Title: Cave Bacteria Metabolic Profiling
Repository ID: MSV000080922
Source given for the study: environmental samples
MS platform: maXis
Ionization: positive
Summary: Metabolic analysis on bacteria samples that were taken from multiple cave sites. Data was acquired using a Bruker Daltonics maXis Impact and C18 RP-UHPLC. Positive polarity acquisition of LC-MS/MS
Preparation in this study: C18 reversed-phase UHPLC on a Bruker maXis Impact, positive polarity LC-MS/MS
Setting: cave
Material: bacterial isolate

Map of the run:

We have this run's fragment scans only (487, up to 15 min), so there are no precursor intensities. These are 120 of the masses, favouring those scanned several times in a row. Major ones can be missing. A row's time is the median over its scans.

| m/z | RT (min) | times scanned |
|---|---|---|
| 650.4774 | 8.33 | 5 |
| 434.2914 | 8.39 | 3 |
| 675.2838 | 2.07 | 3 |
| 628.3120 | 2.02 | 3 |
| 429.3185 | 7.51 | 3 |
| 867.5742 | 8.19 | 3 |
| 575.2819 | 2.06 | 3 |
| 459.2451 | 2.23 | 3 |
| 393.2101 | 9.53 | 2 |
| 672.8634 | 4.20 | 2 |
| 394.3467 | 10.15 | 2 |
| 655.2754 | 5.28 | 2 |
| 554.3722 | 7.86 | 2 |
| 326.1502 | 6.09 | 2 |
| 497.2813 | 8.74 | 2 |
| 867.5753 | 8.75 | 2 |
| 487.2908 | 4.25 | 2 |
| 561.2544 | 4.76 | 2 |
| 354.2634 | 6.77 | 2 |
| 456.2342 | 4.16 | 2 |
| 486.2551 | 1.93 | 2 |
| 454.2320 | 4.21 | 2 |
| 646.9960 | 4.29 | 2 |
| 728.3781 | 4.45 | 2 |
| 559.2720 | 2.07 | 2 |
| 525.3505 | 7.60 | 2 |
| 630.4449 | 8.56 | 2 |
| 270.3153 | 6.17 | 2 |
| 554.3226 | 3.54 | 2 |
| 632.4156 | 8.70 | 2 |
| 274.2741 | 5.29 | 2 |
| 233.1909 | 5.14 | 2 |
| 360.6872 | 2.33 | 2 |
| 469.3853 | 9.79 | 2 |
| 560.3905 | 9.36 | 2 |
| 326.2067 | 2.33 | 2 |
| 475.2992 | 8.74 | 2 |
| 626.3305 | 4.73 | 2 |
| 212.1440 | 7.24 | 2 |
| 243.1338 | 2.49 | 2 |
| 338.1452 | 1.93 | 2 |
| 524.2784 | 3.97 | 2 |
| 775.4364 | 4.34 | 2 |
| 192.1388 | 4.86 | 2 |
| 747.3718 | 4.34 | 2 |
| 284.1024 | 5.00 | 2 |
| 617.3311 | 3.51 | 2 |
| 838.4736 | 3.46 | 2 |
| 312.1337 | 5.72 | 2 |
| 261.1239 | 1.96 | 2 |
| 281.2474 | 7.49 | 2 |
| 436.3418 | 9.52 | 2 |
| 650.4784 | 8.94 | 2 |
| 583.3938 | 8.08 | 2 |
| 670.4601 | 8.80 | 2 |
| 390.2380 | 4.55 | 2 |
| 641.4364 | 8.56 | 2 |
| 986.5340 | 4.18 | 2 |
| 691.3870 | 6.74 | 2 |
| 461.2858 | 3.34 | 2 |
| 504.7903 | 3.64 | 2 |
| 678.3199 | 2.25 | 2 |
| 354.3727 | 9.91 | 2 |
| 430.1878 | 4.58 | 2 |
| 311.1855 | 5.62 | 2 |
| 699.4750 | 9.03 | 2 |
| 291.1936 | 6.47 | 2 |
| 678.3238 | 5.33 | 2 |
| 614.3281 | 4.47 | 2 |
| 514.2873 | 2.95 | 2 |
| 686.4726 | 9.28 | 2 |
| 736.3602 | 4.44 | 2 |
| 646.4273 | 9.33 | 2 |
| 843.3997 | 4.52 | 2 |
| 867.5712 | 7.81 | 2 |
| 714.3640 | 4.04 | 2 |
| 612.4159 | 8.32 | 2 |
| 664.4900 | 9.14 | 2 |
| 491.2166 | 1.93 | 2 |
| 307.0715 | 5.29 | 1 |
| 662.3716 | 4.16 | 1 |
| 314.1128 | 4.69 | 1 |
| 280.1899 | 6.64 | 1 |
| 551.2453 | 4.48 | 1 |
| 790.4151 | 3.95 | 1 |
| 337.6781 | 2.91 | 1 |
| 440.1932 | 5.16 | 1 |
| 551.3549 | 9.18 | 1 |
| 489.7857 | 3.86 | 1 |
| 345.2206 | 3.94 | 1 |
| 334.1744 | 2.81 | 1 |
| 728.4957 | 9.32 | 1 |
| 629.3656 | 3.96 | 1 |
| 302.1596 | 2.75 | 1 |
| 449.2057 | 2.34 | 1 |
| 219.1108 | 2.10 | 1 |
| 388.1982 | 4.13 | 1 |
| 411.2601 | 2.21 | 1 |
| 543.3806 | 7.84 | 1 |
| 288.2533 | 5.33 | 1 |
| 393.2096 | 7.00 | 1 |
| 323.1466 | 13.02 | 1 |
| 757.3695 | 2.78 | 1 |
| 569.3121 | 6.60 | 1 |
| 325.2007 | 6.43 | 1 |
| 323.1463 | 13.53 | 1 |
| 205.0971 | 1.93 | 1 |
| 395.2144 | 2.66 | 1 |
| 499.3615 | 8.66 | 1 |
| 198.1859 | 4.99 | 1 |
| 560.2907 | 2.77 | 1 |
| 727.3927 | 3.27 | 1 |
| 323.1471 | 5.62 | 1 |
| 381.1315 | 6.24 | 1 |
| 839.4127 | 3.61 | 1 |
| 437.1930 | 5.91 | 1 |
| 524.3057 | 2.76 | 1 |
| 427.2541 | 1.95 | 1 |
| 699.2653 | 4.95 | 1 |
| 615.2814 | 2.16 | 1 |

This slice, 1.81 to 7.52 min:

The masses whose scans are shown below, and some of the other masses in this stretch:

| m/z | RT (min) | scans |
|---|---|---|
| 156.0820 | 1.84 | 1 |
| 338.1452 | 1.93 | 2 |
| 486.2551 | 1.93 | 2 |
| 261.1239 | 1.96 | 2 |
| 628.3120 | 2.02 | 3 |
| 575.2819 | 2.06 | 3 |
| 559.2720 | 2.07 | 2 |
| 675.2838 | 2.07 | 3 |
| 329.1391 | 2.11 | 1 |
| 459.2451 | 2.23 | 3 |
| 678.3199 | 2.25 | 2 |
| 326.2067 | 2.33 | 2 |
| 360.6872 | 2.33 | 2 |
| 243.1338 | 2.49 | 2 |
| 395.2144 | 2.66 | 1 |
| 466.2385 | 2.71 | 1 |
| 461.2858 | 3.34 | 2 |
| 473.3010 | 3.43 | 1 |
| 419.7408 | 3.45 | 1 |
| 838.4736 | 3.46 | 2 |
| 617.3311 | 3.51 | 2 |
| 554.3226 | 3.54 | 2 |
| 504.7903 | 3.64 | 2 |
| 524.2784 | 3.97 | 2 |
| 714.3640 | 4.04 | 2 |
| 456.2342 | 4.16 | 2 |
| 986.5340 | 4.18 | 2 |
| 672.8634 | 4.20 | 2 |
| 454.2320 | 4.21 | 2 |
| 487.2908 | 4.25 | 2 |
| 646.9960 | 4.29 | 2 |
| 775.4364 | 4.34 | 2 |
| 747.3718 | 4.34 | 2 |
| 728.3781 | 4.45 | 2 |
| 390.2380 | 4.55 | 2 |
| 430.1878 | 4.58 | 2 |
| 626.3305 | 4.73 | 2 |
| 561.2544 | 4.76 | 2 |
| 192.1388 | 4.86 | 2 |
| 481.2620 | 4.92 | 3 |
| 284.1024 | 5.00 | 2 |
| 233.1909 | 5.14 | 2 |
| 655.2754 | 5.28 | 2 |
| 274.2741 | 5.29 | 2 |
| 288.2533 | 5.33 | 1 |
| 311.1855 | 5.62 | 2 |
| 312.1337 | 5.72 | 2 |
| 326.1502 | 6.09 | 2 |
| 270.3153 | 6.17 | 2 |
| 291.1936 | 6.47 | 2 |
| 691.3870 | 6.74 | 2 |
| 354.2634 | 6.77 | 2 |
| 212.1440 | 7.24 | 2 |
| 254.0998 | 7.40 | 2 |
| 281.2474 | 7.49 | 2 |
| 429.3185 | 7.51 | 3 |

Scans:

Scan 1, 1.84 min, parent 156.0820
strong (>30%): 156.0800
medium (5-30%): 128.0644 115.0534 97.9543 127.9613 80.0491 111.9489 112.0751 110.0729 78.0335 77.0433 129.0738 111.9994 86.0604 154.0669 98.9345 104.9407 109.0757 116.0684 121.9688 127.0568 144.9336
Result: Tentative composition C11H10N+. This scan alone may not settle the call.

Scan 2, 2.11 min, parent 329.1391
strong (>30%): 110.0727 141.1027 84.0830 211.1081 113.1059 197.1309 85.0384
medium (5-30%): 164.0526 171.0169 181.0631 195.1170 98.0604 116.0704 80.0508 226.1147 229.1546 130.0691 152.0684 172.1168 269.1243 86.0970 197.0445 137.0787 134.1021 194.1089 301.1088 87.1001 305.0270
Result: Losses from the precursor: C2H4 to 301.1088. By mass alone: 116.0704 C5H10NO2+, 113.1059 C6H13N2+, 86.0970 C5H12N+, 85.0384 C3H5N2O+, 80.0508 C5H6N+.

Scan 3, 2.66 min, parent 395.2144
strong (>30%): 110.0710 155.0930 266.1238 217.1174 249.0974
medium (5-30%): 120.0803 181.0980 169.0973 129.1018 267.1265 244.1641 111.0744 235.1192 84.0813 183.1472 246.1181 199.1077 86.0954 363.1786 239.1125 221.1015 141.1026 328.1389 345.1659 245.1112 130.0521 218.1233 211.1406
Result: By mass alone: 86.0954 C5H12N+, 84.0813 C5H10N+.

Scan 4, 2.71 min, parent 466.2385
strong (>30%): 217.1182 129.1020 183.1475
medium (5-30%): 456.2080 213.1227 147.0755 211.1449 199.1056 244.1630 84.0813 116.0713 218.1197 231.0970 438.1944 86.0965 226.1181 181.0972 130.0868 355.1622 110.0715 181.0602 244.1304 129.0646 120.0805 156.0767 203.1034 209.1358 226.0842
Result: By mass alone: 116.0713 C5H10NO2+, 86.0965 C5H12N+, 84.0813 C5H10N+.

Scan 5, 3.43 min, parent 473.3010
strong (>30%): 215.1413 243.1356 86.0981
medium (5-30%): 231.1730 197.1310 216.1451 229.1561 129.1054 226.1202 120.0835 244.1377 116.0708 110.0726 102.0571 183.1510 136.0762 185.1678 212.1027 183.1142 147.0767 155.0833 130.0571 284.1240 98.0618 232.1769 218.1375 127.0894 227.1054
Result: Likely formula C22H40N4O7 ([M+H]+, ion C22H41N4O7+). Confidence 0.89.
Peak formulas, by exact mass: 284.1240 C12H18N3O5+ loss of C10H23NO2; 212.1027 C9H14N3O3+; 183.1510 C10H19N2O+; 183.1142 C9H15N2O2+; 155.0833 C7H11N2O2+; 147.0767 C5H11N2O3+; 136.0762 C8H10NO+; 116.0708 C5H10NO2+; 98.0618 C5H8NO+; 86.0981 C5H12N+

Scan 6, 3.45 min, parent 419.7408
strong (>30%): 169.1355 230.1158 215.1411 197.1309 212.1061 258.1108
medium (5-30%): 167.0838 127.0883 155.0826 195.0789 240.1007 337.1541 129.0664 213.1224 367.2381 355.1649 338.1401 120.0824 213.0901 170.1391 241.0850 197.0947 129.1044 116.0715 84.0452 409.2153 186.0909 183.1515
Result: By mass alone: 169.1355 C9H17N2O+, 127.0883 C6H11N2O+, 116.0715 C5H10NO2+, 84.0452 C4H6NO+.

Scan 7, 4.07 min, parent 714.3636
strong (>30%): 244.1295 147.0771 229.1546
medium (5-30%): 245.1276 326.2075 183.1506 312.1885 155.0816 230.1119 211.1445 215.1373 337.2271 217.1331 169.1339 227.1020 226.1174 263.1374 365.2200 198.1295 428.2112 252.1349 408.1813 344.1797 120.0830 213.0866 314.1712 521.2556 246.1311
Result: No annotation.

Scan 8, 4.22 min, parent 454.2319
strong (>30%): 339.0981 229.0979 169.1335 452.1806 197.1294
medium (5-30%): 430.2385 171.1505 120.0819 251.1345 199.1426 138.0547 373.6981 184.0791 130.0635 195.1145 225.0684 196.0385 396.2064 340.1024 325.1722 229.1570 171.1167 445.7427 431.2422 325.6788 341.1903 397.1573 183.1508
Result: Ranked ion formulas (unconfirmed): C25H32N3O5+ 0.09.

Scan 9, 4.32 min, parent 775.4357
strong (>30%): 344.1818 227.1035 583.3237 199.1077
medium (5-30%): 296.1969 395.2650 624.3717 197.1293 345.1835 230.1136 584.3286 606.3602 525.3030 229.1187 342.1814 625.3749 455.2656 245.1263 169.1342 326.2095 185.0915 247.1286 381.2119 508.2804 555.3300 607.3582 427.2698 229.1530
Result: Tentative composition C40H60N6NaO8+. Another ion of the same compound would help confirm this. Confidence 0.72.
Peak formulas, by exact mass: 169.1342 C9H17N2O+

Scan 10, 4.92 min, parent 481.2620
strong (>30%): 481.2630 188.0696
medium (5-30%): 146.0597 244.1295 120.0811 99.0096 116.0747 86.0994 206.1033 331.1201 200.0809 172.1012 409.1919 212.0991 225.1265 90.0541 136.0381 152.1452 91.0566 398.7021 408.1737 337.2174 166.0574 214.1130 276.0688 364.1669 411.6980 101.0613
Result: By mass alone: 152.1452 C10H18N+, 99.0096 C4H3O3+, 90.0541 C3H8NO2+.

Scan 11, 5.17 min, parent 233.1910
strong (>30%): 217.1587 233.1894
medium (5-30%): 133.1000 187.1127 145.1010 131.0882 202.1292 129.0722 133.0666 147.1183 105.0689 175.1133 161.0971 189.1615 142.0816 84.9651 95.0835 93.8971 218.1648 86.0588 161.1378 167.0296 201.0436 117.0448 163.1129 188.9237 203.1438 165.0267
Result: Tentative composition C16H25O+. Confidence 0.58.
Ranked candidates for C16H24O [M+H]+: C=C(C)C1OC2CCCCC2C2=CCCCC21, p=0.14; 5-tert-butyl-1-ethyl-2-methoxy-3-prop-1-en-2-ylbenzene, C=C(C)c1cc(C(C)(C)C)cc(CC)c1OC, p=0.05; not listed, p=0.81
Peak formulas, by exact mass: 233.1894 precursor; 217.1587 C15H21O+ loss of CH4; 203.1438 C14H19O+ loss of C2H6; 175.1133 C12H15O+ loss of C4H10; 163.1129 C11H15O+ loss of C5H10; 161.0971 C11H13O+ loss of C5H12; 147.1183 C11H15+ loss of C5H10O; 145.1010 C11H13+ loss of C5H12O; 133.1000 C10H13+ loss of C6H12O; 133.0666 C9H9O+ loss of C7H16; 105.0689 C8H9+ loss of C8H16O

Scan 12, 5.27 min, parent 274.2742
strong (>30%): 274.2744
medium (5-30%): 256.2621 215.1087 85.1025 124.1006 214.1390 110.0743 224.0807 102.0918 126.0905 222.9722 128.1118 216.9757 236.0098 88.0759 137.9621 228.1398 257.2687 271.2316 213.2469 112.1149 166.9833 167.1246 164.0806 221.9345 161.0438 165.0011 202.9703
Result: Tentative composition C16H36NO2+.

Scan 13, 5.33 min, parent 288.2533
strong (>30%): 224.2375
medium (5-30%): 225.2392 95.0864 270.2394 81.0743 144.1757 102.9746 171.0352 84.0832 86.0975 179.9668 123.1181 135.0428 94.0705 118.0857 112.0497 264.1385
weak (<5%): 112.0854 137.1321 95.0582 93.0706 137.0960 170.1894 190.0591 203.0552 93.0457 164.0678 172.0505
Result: The ion is C16H34NO3+. Confidence 0.95.
Ranked candidates for C16H33NO3 [M+H]+: 2-amino-2-(1-hydroxyethyl)tetradecanoic acid, CCCCCCCCCCCCC(N)(C(=O)O)C(C)O, p=0.07; not listed, p=0.93
Peak formulas, by exact mass: 224.2375 C15H30N+ loss of CH2O2 + H2O; 170.1894 C11H24N+ loss of C5H10O3; 144.1757 C9H22N+ loss of C7H12O3; 137.1321 C10H17+; 137.0960 C9H13O+; 123.1181 C9H15+; 118.0857 C5H12NO2+ loss of C11H22O; 95.0864 C7H11+; 93.0706 C7H9+; 86.0975 C5H12N+

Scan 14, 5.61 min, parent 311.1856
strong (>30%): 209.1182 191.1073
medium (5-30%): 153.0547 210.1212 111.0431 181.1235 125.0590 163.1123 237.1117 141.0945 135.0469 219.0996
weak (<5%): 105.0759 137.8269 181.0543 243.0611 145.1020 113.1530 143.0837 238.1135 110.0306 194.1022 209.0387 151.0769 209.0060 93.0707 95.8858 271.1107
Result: Likely formula C17H26O5 ([M+H]+, ion C17H27O5+). Confidence 0.86.
Peak formulas, by exact mass: 237.1117 C13H17O4+ loss of C4H10O; 209.1182 C12H17O3+ loss of C5H10O2; 191.1073 C12H15O2+ loss of C5H12O3; 181.1235 C11H17O2+ loss of C6H10O3; 163.1123 C11H15O+ loss of C6H12O4; 153.0547 C8H9O3+ loss of C9H18O2; 151.0769 C9H11O2+ loss of C8H16O3; 145.1020 C11H13+ loss of C6H14O5; 125.0590 C7H9O2+ loss of C10H18O3; 111.0431 C6H7O2+

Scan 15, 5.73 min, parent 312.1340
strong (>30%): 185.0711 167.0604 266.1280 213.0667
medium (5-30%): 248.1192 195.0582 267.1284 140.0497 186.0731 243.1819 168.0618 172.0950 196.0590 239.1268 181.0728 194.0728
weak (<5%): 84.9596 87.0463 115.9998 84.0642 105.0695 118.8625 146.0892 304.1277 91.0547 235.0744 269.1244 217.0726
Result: Tentatively CC(C)C(NC(=O)c1cc2c(cn1)[nH]c1ccccc12)C(=O)O (C17H17N3O3, [M+H]+). Confidence 0.55.
Ranked candidates for C17H17N3O3 [M+H]+: CC(C)C(NC(=O)c1cc2c(cn1)[nH]c1ccccc12)C(=O)O, p=0.55; CC(C)C(NC(=O)c1nccc2c1[nH]c1ccccc12)C(=O)O (in silico), p=0.05; not listed, p=0.40
Peak formulas, by exact mass: 266.1280 C16H16N3O+ loss of CH2O2; 248.1192 C16H14N3+ loss of CH2O2 + H2O; 213.0667 C12H9N2O2+ loss of C5H9NO; 185.0711 C11H9N2O+ loss of C6H9NO2; 167.0604 C11H7N2+ loss of C6H11NO3; 140.0497 C10H6N+ loss of C7H12N2O3

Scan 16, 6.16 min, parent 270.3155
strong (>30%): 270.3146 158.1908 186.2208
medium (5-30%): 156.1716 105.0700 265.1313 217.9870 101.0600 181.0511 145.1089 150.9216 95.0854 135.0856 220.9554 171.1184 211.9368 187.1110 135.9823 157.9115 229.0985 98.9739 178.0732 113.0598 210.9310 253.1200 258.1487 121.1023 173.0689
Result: The ion is C18H40N+.

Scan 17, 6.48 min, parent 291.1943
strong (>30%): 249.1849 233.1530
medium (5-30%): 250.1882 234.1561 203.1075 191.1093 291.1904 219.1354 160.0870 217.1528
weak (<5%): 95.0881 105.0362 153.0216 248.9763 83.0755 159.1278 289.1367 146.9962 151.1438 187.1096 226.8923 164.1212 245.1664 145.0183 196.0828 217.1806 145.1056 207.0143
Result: The ion is C18H27O3+. This scan alone may not settle the call. Confidence 0.95.
Peak formulas, by exact mass: 249.1849 C16H25O2+ loss of C2H2O; 233.1530 C15H21O2+ loss of C3H6O; 203.1075 C13H15O2+ loss of C5H12O

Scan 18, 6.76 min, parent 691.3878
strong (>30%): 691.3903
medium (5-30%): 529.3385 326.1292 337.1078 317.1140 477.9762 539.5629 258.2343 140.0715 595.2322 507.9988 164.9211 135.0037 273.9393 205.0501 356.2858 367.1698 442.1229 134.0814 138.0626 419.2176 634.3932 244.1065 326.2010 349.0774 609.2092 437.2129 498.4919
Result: The ion is C32H60NaO14+. Another ion of the same compound would help confirm this.

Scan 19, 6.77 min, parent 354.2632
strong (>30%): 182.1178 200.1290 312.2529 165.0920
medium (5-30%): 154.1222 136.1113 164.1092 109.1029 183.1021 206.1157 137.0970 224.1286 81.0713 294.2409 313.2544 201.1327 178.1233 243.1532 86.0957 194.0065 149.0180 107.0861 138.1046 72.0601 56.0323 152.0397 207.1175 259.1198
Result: The ion is C20H36NO4+. Confidence 1.00.
Peak formulas, by exact mass: 312.2529 C18H34NO3+ loss of C2H2O; 294.2409 C18H32NO2+ loss of C2H4O2; 224.1286 C12H18NO3+ loss of C8H18O; 200.1290 C10H18NO3+ loss of C10H18O; 183.1021 C10H15O3+ loss of C10H21NO; 182.1178 C10H16NO2+ loss of C10H20O2; 178.1233 C11H16NO+ loss of C9H20O3; 165.0920 C10H13O2+ loss of C10H23NO2; 154.1222 C9H16NO+; 137.0970 C9H13O+; 136.1113 C9H14N+; 109.1029 C8H13+; 107.0861 C8H11+; 86.0957 C5H12N+; 81.0713 C6H9+

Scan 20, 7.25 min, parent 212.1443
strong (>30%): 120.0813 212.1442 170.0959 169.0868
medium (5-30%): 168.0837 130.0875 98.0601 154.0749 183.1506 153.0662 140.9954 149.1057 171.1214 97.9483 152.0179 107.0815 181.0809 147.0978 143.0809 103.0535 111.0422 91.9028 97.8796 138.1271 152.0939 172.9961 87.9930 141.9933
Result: Tentative composition C15H18N+.

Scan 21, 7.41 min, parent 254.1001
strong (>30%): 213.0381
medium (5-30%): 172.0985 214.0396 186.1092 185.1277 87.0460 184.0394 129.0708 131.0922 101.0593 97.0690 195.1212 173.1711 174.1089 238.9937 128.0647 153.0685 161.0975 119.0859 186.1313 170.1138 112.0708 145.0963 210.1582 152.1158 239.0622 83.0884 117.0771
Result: By mass alone: 87.0460 C4H7O2+.

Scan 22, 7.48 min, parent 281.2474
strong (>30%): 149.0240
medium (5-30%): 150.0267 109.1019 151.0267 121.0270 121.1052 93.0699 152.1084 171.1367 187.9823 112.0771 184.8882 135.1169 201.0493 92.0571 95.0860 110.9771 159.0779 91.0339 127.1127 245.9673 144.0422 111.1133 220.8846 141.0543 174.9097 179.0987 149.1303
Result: Tentative composition C18H33O2+. This scan alone may not settle the call. Some main peaks are unassigned, so the spectrum may be mixed.

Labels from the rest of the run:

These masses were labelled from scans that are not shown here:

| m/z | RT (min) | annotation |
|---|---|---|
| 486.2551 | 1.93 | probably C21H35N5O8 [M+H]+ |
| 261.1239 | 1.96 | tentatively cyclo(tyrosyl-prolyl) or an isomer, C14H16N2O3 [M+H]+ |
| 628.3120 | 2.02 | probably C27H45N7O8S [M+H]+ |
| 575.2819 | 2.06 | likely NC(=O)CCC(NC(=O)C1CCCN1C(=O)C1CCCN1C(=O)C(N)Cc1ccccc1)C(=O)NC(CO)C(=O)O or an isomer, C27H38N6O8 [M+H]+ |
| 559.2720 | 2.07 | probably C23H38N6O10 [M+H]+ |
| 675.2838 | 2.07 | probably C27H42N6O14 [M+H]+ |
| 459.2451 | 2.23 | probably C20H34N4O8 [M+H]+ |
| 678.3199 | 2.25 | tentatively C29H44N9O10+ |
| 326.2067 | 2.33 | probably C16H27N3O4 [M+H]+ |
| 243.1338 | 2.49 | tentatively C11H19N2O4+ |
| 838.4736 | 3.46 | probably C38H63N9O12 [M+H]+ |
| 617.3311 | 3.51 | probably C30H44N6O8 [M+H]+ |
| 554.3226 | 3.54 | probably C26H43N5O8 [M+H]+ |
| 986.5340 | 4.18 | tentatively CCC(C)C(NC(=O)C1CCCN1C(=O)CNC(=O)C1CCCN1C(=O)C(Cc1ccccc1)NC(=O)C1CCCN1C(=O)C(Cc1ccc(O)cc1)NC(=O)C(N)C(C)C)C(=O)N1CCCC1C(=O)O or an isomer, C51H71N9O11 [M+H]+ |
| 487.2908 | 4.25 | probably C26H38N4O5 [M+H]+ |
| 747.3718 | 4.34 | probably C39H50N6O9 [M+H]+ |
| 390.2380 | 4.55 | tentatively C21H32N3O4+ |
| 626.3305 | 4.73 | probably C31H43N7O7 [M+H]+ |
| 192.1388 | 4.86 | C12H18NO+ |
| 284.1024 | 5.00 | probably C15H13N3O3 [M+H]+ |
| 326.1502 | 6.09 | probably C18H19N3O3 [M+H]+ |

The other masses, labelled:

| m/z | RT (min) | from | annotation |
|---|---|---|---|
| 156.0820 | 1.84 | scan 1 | tentatively C11H10N+ |
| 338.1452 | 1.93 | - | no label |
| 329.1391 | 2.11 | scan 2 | no label |
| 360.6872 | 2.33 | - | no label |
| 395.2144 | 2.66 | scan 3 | no label |
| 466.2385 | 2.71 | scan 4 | no label |
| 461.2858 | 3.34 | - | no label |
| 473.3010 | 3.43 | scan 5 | probably C22H40N4O7 [M+H]+ |
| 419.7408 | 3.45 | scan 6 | no label |
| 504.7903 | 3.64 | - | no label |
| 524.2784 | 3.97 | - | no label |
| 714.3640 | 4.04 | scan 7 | no label |
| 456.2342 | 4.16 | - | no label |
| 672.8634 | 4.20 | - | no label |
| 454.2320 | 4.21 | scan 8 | no label |
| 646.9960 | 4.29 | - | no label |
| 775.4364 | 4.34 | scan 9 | tentatively C40H60N6NaO8+ |
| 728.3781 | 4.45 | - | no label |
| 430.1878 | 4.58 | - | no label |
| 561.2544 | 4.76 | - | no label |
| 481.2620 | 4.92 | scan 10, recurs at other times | no label (perhaps background, or a peak's tail) |
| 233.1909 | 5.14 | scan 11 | tentatively C16H25O+ |
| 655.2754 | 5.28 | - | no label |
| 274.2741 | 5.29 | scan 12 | tentatively C16H36NO2+ |
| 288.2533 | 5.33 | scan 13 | C16H34NO3+ |
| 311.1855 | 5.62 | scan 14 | probably C17H26O5 [M+H]+ |
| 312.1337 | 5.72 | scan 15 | tentatively CC(C)C(NC(=O)c1cc2c(cn1)[nH]c1ccccc12)C(=O)O, C17H17N3O3 [M+H]+ |
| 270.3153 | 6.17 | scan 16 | probably C18H40N+ |
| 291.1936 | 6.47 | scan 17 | probably C18H27O3+ |
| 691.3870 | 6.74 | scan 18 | probably C32H60NaO14+ |
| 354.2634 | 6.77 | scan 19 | C20H36NO4+ |
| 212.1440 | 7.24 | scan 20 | tentatively C15H18N+ |
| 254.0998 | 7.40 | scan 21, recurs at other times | no label (perhaps background, or a peak's tail) |
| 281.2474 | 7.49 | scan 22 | tentatively C18H33O2+ (the spectrum may be mixed) |
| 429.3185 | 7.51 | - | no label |